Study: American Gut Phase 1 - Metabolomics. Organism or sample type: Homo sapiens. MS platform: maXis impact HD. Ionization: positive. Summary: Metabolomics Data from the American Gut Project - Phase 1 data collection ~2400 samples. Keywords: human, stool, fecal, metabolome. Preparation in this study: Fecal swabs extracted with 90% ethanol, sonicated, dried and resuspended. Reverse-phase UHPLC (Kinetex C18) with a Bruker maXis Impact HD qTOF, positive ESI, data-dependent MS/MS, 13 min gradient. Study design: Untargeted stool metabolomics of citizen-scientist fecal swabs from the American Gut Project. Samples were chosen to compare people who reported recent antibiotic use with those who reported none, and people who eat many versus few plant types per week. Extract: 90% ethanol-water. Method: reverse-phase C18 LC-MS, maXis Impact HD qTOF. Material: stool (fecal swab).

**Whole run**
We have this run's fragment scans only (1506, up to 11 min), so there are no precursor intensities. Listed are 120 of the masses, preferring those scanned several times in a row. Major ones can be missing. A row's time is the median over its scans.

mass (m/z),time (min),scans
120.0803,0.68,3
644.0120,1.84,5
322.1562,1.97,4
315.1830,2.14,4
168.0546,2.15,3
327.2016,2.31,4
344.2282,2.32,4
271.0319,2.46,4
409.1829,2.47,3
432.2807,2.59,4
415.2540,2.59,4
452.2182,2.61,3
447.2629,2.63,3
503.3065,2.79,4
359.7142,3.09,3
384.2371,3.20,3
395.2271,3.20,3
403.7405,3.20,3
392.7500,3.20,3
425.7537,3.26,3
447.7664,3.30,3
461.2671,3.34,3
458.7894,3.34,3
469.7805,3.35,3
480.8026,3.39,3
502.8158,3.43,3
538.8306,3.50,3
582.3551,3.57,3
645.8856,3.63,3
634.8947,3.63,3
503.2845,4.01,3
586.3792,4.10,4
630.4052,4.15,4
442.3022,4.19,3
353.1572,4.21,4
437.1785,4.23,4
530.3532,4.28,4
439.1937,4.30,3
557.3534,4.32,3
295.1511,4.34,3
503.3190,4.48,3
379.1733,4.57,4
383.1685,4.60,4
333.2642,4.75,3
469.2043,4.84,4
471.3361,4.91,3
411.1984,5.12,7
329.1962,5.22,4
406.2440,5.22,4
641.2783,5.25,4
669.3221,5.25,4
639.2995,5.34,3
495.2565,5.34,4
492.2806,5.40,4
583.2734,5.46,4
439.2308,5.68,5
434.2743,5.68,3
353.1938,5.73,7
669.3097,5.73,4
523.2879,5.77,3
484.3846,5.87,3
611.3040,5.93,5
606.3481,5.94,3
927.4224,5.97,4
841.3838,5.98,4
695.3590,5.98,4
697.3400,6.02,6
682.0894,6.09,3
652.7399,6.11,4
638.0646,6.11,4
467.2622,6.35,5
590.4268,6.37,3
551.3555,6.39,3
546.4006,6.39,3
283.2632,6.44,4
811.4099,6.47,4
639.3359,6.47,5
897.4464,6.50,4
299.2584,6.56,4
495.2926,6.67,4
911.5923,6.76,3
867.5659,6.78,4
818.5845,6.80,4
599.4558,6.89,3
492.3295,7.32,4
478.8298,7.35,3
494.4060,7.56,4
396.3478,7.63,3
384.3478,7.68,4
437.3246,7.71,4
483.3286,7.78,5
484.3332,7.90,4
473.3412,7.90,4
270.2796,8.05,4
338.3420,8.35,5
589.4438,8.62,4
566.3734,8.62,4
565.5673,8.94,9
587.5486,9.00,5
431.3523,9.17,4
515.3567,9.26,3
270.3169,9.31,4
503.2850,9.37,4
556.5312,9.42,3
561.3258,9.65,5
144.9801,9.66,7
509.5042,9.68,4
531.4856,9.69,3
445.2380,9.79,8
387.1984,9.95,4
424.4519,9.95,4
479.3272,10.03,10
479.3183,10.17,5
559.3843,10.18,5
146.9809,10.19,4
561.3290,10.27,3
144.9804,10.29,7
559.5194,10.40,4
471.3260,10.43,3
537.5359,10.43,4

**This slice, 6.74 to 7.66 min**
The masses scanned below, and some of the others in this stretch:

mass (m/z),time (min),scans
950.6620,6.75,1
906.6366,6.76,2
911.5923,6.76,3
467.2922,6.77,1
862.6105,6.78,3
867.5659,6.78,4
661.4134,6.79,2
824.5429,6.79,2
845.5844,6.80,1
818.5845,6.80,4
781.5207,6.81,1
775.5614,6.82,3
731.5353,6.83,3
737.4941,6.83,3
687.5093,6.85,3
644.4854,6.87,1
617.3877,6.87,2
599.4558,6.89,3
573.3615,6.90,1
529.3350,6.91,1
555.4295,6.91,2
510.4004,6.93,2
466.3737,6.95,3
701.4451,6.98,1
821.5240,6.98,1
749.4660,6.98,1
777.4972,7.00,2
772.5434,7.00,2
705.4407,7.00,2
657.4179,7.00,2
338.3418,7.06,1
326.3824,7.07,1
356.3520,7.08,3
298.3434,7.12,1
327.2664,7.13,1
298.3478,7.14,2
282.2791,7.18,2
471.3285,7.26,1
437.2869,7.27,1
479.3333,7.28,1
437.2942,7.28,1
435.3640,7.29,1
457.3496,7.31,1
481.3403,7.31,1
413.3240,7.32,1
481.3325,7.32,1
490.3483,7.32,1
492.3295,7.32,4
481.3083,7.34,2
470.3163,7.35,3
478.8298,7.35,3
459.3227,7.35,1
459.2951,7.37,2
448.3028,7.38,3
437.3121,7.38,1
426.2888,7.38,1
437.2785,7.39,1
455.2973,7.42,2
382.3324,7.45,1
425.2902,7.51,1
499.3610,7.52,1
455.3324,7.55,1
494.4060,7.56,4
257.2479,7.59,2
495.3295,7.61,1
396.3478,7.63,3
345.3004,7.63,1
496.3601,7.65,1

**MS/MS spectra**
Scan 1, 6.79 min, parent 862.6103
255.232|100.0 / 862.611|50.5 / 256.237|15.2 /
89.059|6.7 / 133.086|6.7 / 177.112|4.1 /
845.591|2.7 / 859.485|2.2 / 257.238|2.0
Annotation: [M+NH4]+ of C42H84O16; probably CCCCCCCCCCCCCC(=O)OCCOCCOCCOCCOCCOCCOCCOCCOCCOCCOCCOCCOCCOCCO or a near isomer. Class: Fatty Acyls.
Peak formulas, by exact mass:
862.611: C42H88NO16+ precursor
255.232: C16H31O2+
177.112: C8H17O4+
89.059: C4H9O2+

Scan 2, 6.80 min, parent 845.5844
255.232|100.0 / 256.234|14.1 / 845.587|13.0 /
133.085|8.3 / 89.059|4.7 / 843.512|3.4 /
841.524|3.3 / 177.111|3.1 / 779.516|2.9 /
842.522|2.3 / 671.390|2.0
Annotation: Appears at about the same time as scan 1, and together they fit one molecule, C42H84O16, as [M+NH4]+ there and [M+H]+ here. Tentatively CCCCCCCCCCCCCC(=O)OCCOCCOCCOCCOCCOCCOCCOCCOCCOCCOCCOCCOCCOCCO or a related isomer (C42H84O16, [M+H]+).
Peak formulas, by exact mass:
845.587: C42H85O16+ precursor
255.232: C16H31O2+
89.059: C4H9O2+

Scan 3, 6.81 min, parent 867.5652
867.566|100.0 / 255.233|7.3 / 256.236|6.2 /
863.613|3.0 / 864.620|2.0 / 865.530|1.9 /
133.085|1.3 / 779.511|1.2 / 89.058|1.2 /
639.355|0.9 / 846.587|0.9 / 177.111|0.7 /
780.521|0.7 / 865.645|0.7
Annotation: Appears at about the same time as scan 1, and together they fit one molecule, C42H84O16, as [M+NH4]+ there and [M+Na]+ here. So this ion is probably C42H84NaO16+.

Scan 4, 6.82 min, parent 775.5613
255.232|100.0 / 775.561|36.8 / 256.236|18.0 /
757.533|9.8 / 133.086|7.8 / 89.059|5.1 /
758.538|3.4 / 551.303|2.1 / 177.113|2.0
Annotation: Ion formula probably C39H81O14+. The selected precursor is its M+2 isotope peak.

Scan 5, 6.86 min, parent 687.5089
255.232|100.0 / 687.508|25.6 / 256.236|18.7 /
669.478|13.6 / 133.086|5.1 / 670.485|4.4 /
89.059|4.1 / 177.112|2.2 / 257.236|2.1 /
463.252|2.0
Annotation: Ion formula probably C35H73O12+. The selected precursor is its M+2 isotope peak.

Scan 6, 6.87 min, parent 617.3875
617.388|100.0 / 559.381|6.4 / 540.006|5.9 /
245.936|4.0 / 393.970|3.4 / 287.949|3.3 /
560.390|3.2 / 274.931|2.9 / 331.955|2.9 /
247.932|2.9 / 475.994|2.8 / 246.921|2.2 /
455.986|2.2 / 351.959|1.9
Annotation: Ion formula probably C30H58NaO11+. A better scan would help confirm this.

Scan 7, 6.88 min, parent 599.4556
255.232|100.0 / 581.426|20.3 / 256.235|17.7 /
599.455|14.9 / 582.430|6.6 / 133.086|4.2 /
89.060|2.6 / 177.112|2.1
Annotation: Ion formula probably C31H65O10+. The selected precursor is its M+2 isotope peak.

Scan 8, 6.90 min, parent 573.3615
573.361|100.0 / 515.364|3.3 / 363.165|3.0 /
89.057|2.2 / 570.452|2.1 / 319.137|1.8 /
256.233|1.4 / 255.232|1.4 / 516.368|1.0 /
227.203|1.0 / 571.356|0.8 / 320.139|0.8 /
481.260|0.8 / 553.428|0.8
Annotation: Composition C28H54NaO10+; not identified further. A better scan would help confirm this.

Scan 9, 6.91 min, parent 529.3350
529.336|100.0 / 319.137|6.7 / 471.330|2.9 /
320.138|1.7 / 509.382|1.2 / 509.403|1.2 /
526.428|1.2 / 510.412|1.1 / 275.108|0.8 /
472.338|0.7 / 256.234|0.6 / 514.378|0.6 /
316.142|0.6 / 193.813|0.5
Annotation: Ion formula probably C26H50NaO9+. A better scan would help confirm this.

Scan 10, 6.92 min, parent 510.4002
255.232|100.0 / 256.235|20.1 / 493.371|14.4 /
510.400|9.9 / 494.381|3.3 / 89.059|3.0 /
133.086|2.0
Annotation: Tentatively CCCCCCCCCCCCCC(=O)OCCOCCOCCOCCOCCOCCO or a related isomer (C26H52O8, [M+NH4]+).
Peak formulas, by exact mass:
510.400: C26H56NO8+ precursor
493.371: C26H53O8+
255.232: C16H31O2+

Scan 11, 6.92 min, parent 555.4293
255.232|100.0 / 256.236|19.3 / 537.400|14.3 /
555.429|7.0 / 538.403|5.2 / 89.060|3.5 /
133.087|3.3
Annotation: Ion formula probably C29H61O9+. The selected precursor is its M+2 isotope peak.

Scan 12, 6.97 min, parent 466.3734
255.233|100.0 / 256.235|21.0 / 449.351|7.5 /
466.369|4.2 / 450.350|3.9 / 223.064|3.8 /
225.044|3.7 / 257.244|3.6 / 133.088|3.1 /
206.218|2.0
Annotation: Formula candidates: C24H52NO7+, score 0.20.

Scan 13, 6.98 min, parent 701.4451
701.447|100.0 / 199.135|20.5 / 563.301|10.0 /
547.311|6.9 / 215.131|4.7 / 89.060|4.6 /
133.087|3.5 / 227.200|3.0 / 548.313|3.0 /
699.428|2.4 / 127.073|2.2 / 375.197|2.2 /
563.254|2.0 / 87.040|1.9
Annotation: Ion formula probably C35H66NaO12+. Another ion of the same compound would help confirm this.
Peak formulas, by exact mass:
701.447: C35H66NaO12+ precursor
563.301: C25H48NaO12+
227.200: C14H27O2+
127.073: C5H12NaO2+
89.060: C4H9O2+

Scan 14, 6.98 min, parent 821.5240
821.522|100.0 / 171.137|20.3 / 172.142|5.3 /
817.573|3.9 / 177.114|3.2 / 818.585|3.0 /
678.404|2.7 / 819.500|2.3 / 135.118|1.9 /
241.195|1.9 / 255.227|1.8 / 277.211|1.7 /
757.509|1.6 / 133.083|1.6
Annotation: Ion formula probably C40H78NaO15+. A better scan would help confirm this.

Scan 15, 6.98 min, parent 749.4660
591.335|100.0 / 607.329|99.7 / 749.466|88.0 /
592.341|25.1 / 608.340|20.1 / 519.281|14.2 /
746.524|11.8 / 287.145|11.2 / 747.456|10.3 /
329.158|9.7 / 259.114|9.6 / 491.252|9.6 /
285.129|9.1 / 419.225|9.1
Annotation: Ion formula probably C36H70NaO14+.
Peak formulas, by exact mass:
749.466: C36H70NaO14+ precursor
607.329: C27H52NaO13+
591.335: C27H52NaO12+
287.145: C12H24NaO6+
285.129: C12H22NaO6+
259.114: C10H20NaO6+

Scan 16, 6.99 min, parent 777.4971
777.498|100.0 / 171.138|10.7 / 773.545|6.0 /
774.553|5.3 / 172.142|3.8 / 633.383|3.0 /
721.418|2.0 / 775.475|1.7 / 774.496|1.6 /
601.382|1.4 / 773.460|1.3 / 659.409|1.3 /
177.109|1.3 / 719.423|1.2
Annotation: Ion formula probably C38H74NaO14+.

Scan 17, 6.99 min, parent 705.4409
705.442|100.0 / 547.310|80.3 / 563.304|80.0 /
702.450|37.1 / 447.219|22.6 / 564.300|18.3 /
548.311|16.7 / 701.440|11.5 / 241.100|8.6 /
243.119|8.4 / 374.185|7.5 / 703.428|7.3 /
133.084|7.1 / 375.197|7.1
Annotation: Ion C34H66NaO13+, likely [M+Na]+ of C34H66O13; structure open.
Peak formulas, by exact mass:
705.442: C34H66NaO13+ precursor
563.304: C25H48NaO12+
547.310: C25H48NaO11+
447.219: C19H36NaO10+
243.119: C10H20NaO5+
241.100: C19H13+

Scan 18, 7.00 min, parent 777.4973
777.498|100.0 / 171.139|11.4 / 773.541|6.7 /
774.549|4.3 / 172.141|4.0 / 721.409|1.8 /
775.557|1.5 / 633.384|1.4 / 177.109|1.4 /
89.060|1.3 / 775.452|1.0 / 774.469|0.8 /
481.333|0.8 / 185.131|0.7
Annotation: Ion formula probably C38H74NaO14+.

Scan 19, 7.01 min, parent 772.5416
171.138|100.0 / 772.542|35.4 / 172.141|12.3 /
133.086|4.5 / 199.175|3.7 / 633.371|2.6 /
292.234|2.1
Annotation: Tentatively CCCCCCCC(=O)OCCOCCOCCOCCOCCOCCOCCOCCOCCOCCOCCOC(=O)CCCCCCC or a related isomer (C38H74O14, [M+NH4]+). A better scan would help confirm this.
Chance of each structure for C38H74O14 [M+NH4]+:
CCCCCCCC(=O)OCCOCCOCCOCCOCCOCCOCCOCCOCCOCCOCCOC(=O)CCCCCCC: 23%
CCCCCCCCCC(=O)OCCOCCOCCOCCOCCOCCOCCOCCOCCOCCOCCOC(=O)CCCCC: 19%
CCCCCCCC(=O)OCCOCCOCCOCCOCCOCCOCCOCCOCCOCCOCCOC(=O)C(CC)CCCC: 11%
CCCCC(CC)C(=O)OCCOCCOCCOCCOCCOCCOCCOCCOCCOCCOCCOC(=O)C(CC)CCCC: 4%
none of these: 43%
Peak formulas, by exact mass:
772.542: C38H78NO14+ precursor
171.138: C10H19O2+

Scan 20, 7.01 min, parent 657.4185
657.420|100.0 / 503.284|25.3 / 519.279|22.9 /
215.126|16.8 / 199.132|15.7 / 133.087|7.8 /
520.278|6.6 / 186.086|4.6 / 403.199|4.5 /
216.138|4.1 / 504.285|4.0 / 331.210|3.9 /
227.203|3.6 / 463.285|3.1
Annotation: No confident match or formula.

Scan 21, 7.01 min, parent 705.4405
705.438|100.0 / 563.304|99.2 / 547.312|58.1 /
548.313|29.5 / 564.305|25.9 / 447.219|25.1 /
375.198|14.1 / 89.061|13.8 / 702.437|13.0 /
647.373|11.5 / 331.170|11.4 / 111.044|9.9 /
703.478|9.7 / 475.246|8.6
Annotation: Ion C34H66NaO13+, likely [M+Na]+ of C34H66O13; structure open. A better scan would help confirm this.
Peak formulas, by exact mass:
705.438: C34H66NaO13+ precursor
563.304: C25H48NaO12+
447.219: C19H36NaO10+
375.198: C16H32NaO8+
111.044: C6H7O2+

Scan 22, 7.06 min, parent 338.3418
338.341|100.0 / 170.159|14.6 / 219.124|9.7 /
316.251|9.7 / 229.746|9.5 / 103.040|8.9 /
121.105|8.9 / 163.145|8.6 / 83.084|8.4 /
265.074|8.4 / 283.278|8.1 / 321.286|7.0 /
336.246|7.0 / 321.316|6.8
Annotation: Ion formula probably C22H44NO+. A better scan would help confirm this.

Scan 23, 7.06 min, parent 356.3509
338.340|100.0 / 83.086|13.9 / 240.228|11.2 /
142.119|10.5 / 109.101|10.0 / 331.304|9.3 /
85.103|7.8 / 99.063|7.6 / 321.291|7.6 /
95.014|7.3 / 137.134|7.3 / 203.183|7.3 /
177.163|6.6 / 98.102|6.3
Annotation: Ion C22H46NO2+, likely [M+H]+ of C22H45NO2; structure open.
Peak formulas, by exact mass:
338.340: C22H44NO+
177.163: C13H21+
109.101: C8H13+
83.086: C6H11+

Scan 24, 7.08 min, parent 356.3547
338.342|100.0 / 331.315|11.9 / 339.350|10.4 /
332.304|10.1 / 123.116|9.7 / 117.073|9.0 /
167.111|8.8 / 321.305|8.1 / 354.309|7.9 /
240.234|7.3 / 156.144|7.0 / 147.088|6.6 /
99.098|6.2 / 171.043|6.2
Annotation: Composition C22H46NO2+; not identified further. A better scan would help confirm this.
Peak formulas, by exact mass:
338.342: C22H44NO+
123.116: C9H15+

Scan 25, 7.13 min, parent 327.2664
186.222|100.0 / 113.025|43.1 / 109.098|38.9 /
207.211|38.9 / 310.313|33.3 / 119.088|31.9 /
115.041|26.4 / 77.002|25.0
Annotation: Composition C21H36NaO+; not identified further. Another ion of the same compound would help confirm this.

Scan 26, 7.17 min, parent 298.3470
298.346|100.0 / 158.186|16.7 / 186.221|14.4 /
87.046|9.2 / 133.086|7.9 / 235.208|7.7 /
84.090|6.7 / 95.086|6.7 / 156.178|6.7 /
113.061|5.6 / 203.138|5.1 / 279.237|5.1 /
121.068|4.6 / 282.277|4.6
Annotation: Ion formula probably C20H44N+.

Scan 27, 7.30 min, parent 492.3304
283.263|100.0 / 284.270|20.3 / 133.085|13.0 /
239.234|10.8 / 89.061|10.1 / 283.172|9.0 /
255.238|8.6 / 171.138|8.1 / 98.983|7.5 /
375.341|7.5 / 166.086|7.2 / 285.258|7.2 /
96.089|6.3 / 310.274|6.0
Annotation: Ion formula probably C28H46NO6+. A better scan would help confirm this.
Peak formulas, by exact mass:
310.274: C19H36NO2+
285.258: C21H33+
283.263: C18H35O2+
171.138: C10H19O2+
166.086: C9H12NO2+

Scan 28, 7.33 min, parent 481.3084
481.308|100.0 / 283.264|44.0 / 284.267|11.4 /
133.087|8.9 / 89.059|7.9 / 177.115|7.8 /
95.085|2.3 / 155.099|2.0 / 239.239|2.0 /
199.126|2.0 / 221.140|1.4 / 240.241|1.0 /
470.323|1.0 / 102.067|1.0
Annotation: Small ions: 95.085 C7H11+, 89.059 C4H9O2+.

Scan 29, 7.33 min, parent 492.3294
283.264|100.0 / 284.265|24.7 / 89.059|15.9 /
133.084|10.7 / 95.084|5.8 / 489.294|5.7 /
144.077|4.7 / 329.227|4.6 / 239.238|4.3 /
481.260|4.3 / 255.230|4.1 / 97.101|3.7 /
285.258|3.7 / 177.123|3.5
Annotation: Ion formula probably C28H46NO6+. A better scan would help confirm this.
Peak formulas, by exact mass:
329.227: C25H29+
283.264: C18H35O2+
255.230: C16H31O2+
239.238: C16H31O+

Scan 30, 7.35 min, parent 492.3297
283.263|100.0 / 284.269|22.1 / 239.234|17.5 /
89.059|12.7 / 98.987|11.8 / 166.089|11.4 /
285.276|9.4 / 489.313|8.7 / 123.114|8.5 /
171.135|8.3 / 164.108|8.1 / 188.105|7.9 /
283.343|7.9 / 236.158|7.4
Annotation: Ion formula probably C28H46NO6+. A better scan would help confirm this.
Peak formulas, by exact mass:
283.263: C18H35O2+

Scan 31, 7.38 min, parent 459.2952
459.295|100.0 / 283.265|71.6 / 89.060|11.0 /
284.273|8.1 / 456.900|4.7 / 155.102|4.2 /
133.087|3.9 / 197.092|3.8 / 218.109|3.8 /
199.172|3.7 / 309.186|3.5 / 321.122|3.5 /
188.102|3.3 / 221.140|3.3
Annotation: Ion formula probably C28H40N2NaO2+. Another ion of the same compound would help confirm this.

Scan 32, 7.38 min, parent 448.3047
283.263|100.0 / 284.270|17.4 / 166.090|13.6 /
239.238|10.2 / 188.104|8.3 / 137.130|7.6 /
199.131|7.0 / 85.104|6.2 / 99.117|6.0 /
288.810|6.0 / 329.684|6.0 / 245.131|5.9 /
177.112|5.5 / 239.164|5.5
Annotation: Ion formula probably C26H42NO5+.
Peak formulas, by exact mass:
283.263: C18H35O2+
245.131: C19H17+
239.164: C14H23O3+
199.131: C11H19O3+
99.117: C7H15+

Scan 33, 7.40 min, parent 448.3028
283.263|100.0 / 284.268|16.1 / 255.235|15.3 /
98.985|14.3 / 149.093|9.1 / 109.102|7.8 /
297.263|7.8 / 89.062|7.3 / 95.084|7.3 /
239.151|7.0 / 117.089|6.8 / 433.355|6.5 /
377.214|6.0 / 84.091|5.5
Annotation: Ion formula probably C26H42NO5+. A better scan would help confirm this.
Peak formulas, by exact mass:
283.263: C18H35O2+

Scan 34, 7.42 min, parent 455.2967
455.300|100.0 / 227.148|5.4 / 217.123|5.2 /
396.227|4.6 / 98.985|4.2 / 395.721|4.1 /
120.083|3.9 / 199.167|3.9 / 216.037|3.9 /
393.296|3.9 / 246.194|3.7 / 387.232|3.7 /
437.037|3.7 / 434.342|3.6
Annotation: Ion formula probably C23H44NaO7+. Another ion of the same compound would help confirm this.

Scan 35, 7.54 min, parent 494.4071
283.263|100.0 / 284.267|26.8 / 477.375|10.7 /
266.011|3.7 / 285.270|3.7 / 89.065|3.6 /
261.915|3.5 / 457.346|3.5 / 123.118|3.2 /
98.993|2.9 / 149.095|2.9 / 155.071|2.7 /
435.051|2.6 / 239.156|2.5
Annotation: Composition C26H56NO7+; not identified further. Much of the strong signal is not assigned to this ion.

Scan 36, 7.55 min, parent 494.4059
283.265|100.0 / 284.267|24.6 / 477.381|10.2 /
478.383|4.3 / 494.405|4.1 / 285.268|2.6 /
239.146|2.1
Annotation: Composition C26H56NO7+; not identified further. Much of the strong signal is not assigned to this ion.

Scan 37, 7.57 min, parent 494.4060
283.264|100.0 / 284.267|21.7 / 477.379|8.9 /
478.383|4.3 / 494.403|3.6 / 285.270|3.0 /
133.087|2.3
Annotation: Composition C26H56NO7+; not identified further. Much of the strong signal is not assigned to this ion.

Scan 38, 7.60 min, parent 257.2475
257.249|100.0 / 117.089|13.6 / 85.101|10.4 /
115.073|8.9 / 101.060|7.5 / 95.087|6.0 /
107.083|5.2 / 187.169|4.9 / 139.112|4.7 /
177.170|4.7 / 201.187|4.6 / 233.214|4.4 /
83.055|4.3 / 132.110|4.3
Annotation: Ion C16H33O2+, likely [M+H]+ of C16H32O2; structure open.

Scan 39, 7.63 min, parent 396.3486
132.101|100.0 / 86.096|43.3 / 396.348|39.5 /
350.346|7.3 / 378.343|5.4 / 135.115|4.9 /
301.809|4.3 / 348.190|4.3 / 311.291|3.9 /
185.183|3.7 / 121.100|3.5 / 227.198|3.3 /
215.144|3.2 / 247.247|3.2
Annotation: Tentatively the lipid FA 18:1 amide of leucine (C24H45NO3, [M+H]+). A better scan would help confirm this.
Peak formulas, by exact mass:
396.348: C24H46NO3+ precursor
132.101: C6H14NO2+
86.096: C5H12N+

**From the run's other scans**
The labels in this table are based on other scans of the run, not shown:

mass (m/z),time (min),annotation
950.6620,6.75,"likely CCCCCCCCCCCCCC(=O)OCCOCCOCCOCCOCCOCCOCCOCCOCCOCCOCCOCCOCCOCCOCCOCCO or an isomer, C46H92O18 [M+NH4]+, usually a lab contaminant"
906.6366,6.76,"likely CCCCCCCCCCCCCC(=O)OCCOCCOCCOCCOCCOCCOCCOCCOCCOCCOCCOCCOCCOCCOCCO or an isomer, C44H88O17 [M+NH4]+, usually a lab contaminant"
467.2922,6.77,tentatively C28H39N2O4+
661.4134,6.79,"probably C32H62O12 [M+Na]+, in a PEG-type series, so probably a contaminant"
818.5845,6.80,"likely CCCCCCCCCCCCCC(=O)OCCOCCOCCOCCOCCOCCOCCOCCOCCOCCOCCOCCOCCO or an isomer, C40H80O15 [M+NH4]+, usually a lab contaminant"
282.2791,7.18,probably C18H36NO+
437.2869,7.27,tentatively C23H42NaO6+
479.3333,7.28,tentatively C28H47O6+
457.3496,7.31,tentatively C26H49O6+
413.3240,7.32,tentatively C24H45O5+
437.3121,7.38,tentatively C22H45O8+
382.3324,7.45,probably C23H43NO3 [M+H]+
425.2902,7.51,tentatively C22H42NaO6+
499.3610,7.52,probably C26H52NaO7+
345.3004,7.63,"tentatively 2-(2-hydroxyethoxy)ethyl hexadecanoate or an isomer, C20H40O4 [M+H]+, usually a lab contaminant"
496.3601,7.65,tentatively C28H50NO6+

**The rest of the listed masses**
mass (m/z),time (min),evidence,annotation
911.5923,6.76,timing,"probably [M+Na]+ of the molecule that gives 906.6366 (C44H88O17), usually a lab contaminant"
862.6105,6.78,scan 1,"likely CCCCCCCCCCCCCC(=O)OCCOCCOCCOCCOCCOCCOCCOCCOCCOCCOCCOCCOCCOCCO or an isomer, C42H84O16 [M+NH4]+, usually a lab contaminant"
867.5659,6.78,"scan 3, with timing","probably [M+Na]+ of the molecule that gives 862.6105 (C42H84O16), usually a lab contaminant"
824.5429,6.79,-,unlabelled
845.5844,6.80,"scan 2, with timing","probably [M+H]+ of the molecule that gives 862.6105 (C42H84O16), usually a lab contaminant"
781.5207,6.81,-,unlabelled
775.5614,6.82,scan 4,perhaps an isotope peak of C39H81O14+
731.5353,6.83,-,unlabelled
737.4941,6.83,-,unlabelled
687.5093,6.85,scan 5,perhaps an isotope peak of C35H73O12+
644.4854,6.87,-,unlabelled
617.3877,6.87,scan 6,"tentatively C30H58NaO11+, in a PEG-type series, so probably a contaminant"
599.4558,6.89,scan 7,perhaps an isotope peak of C31H65O10+
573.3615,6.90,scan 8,"probably C28H54NaO10+, in a PEG-type series, so probably a contaminant"
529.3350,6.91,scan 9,"tentatively C26H50NaO9+, in a PEG-type series, so probably a contaminant"
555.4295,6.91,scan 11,perhaps an isotope peak of C29H61O9+
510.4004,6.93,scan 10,"tentatively CCCCCCCCCCCCCC(=O)OCCOCCOCCOCCOCCOCCO or an isomer, C26H52O8 [M+NH4]+, usually a lab contaminant"
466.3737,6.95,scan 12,unlabelled
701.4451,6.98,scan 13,tentatively C35H66NaO12+
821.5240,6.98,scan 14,tentatively C40H78NaO15+
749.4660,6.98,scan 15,"tentatively C36H70NaO14+, in a PEG-type series, so probably a contaminant"
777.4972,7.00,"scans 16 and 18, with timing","probably [M+Na]+ of the molecule that gives 772.5434 (C38H74O14), usually a lab contaminant"
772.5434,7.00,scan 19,"tentatively CCCCCCCC(=O)OCCOCCOCCOCCOCCOCCOCCOCCOCCOCCOCCOC(=O)CCCCCCC or an isomer, C38H74O14 [M+NH4]+, usually a lab contaminant"
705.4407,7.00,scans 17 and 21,"probably C34H66O13 [M+Na]+, in a PEG-type series, so probably a contaminant"
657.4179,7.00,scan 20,unlabelled
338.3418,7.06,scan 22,tentatively C22H44NO+
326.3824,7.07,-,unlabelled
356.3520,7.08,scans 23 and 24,probably C22H45NO2 [M+H]+
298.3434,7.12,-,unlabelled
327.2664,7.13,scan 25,probably C21H36NaO+
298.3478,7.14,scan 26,tentatively C20H44N+
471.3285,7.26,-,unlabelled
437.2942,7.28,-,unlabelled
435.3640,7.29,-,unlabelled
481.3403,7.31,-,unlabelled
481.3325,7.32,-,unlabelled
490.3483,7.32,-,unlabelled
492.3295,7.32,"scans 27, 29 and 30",tentatively C28H46NO6+
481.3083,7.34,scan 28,unlabelled
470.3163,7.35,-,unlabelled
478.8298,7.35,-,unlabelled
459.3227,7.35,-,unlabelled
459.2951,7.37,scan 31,tentatively C28H40N2NaO2+
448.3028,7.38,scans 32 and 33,tentatively C26H42NO5+
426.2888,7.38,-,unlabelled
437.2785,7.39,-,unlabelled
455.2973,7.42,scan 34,tentatively C23H44NaO7+
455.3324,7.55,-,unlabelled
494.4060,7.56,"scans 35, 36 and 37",probably C26H56NO7+ (the spectrum may be mixed)
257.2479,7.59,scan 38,probably C16H32O2 [M+H]+
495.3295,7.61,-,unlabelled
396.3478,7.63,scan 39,"tentatively FA 18:1 amide of leucine, C24H45NO3 [M+H]+"

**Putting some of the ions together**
- At 6.76 min, 2 masses probably come from one molecule, likely CCCCCCCCCCCCCC(=O)OCCOCCOCCOCCOCCOCCOCCOCCOCCOCCOCCOCCOCCOCCOCCO or an isomer (C44H88O17), usually a lab contaminant: 906.6366 [M+NH4]+ and 911.5923 [M+Na]+.
- At 6.78 min, 3 masses probably come from one molecule, likely CCCCCCCCCCCCCC(=O)OCCOCCOCCOCCOCCOCCOCCOCCOCCOCCOCCOCCOCCOCCO or an isomer (C42H84O16), usually a lab contaminant: 862.6105 [M+NH4]+, 845.5844 [M+H]+ and 867.5659 [M+Na]+.
- At 7.00 min, 2 masses probably come from one molecule, tentatively CCCCCCCC(=O)OCCOCCOCCOCCOCCOCCOCCOCCOCCOCCOCCOC(=O)CCCCCCC or an isomer (C38H74O14), usually a lab contaminant: 772.5434 [M+NH4]+ and 777.4972 [M+Na]+.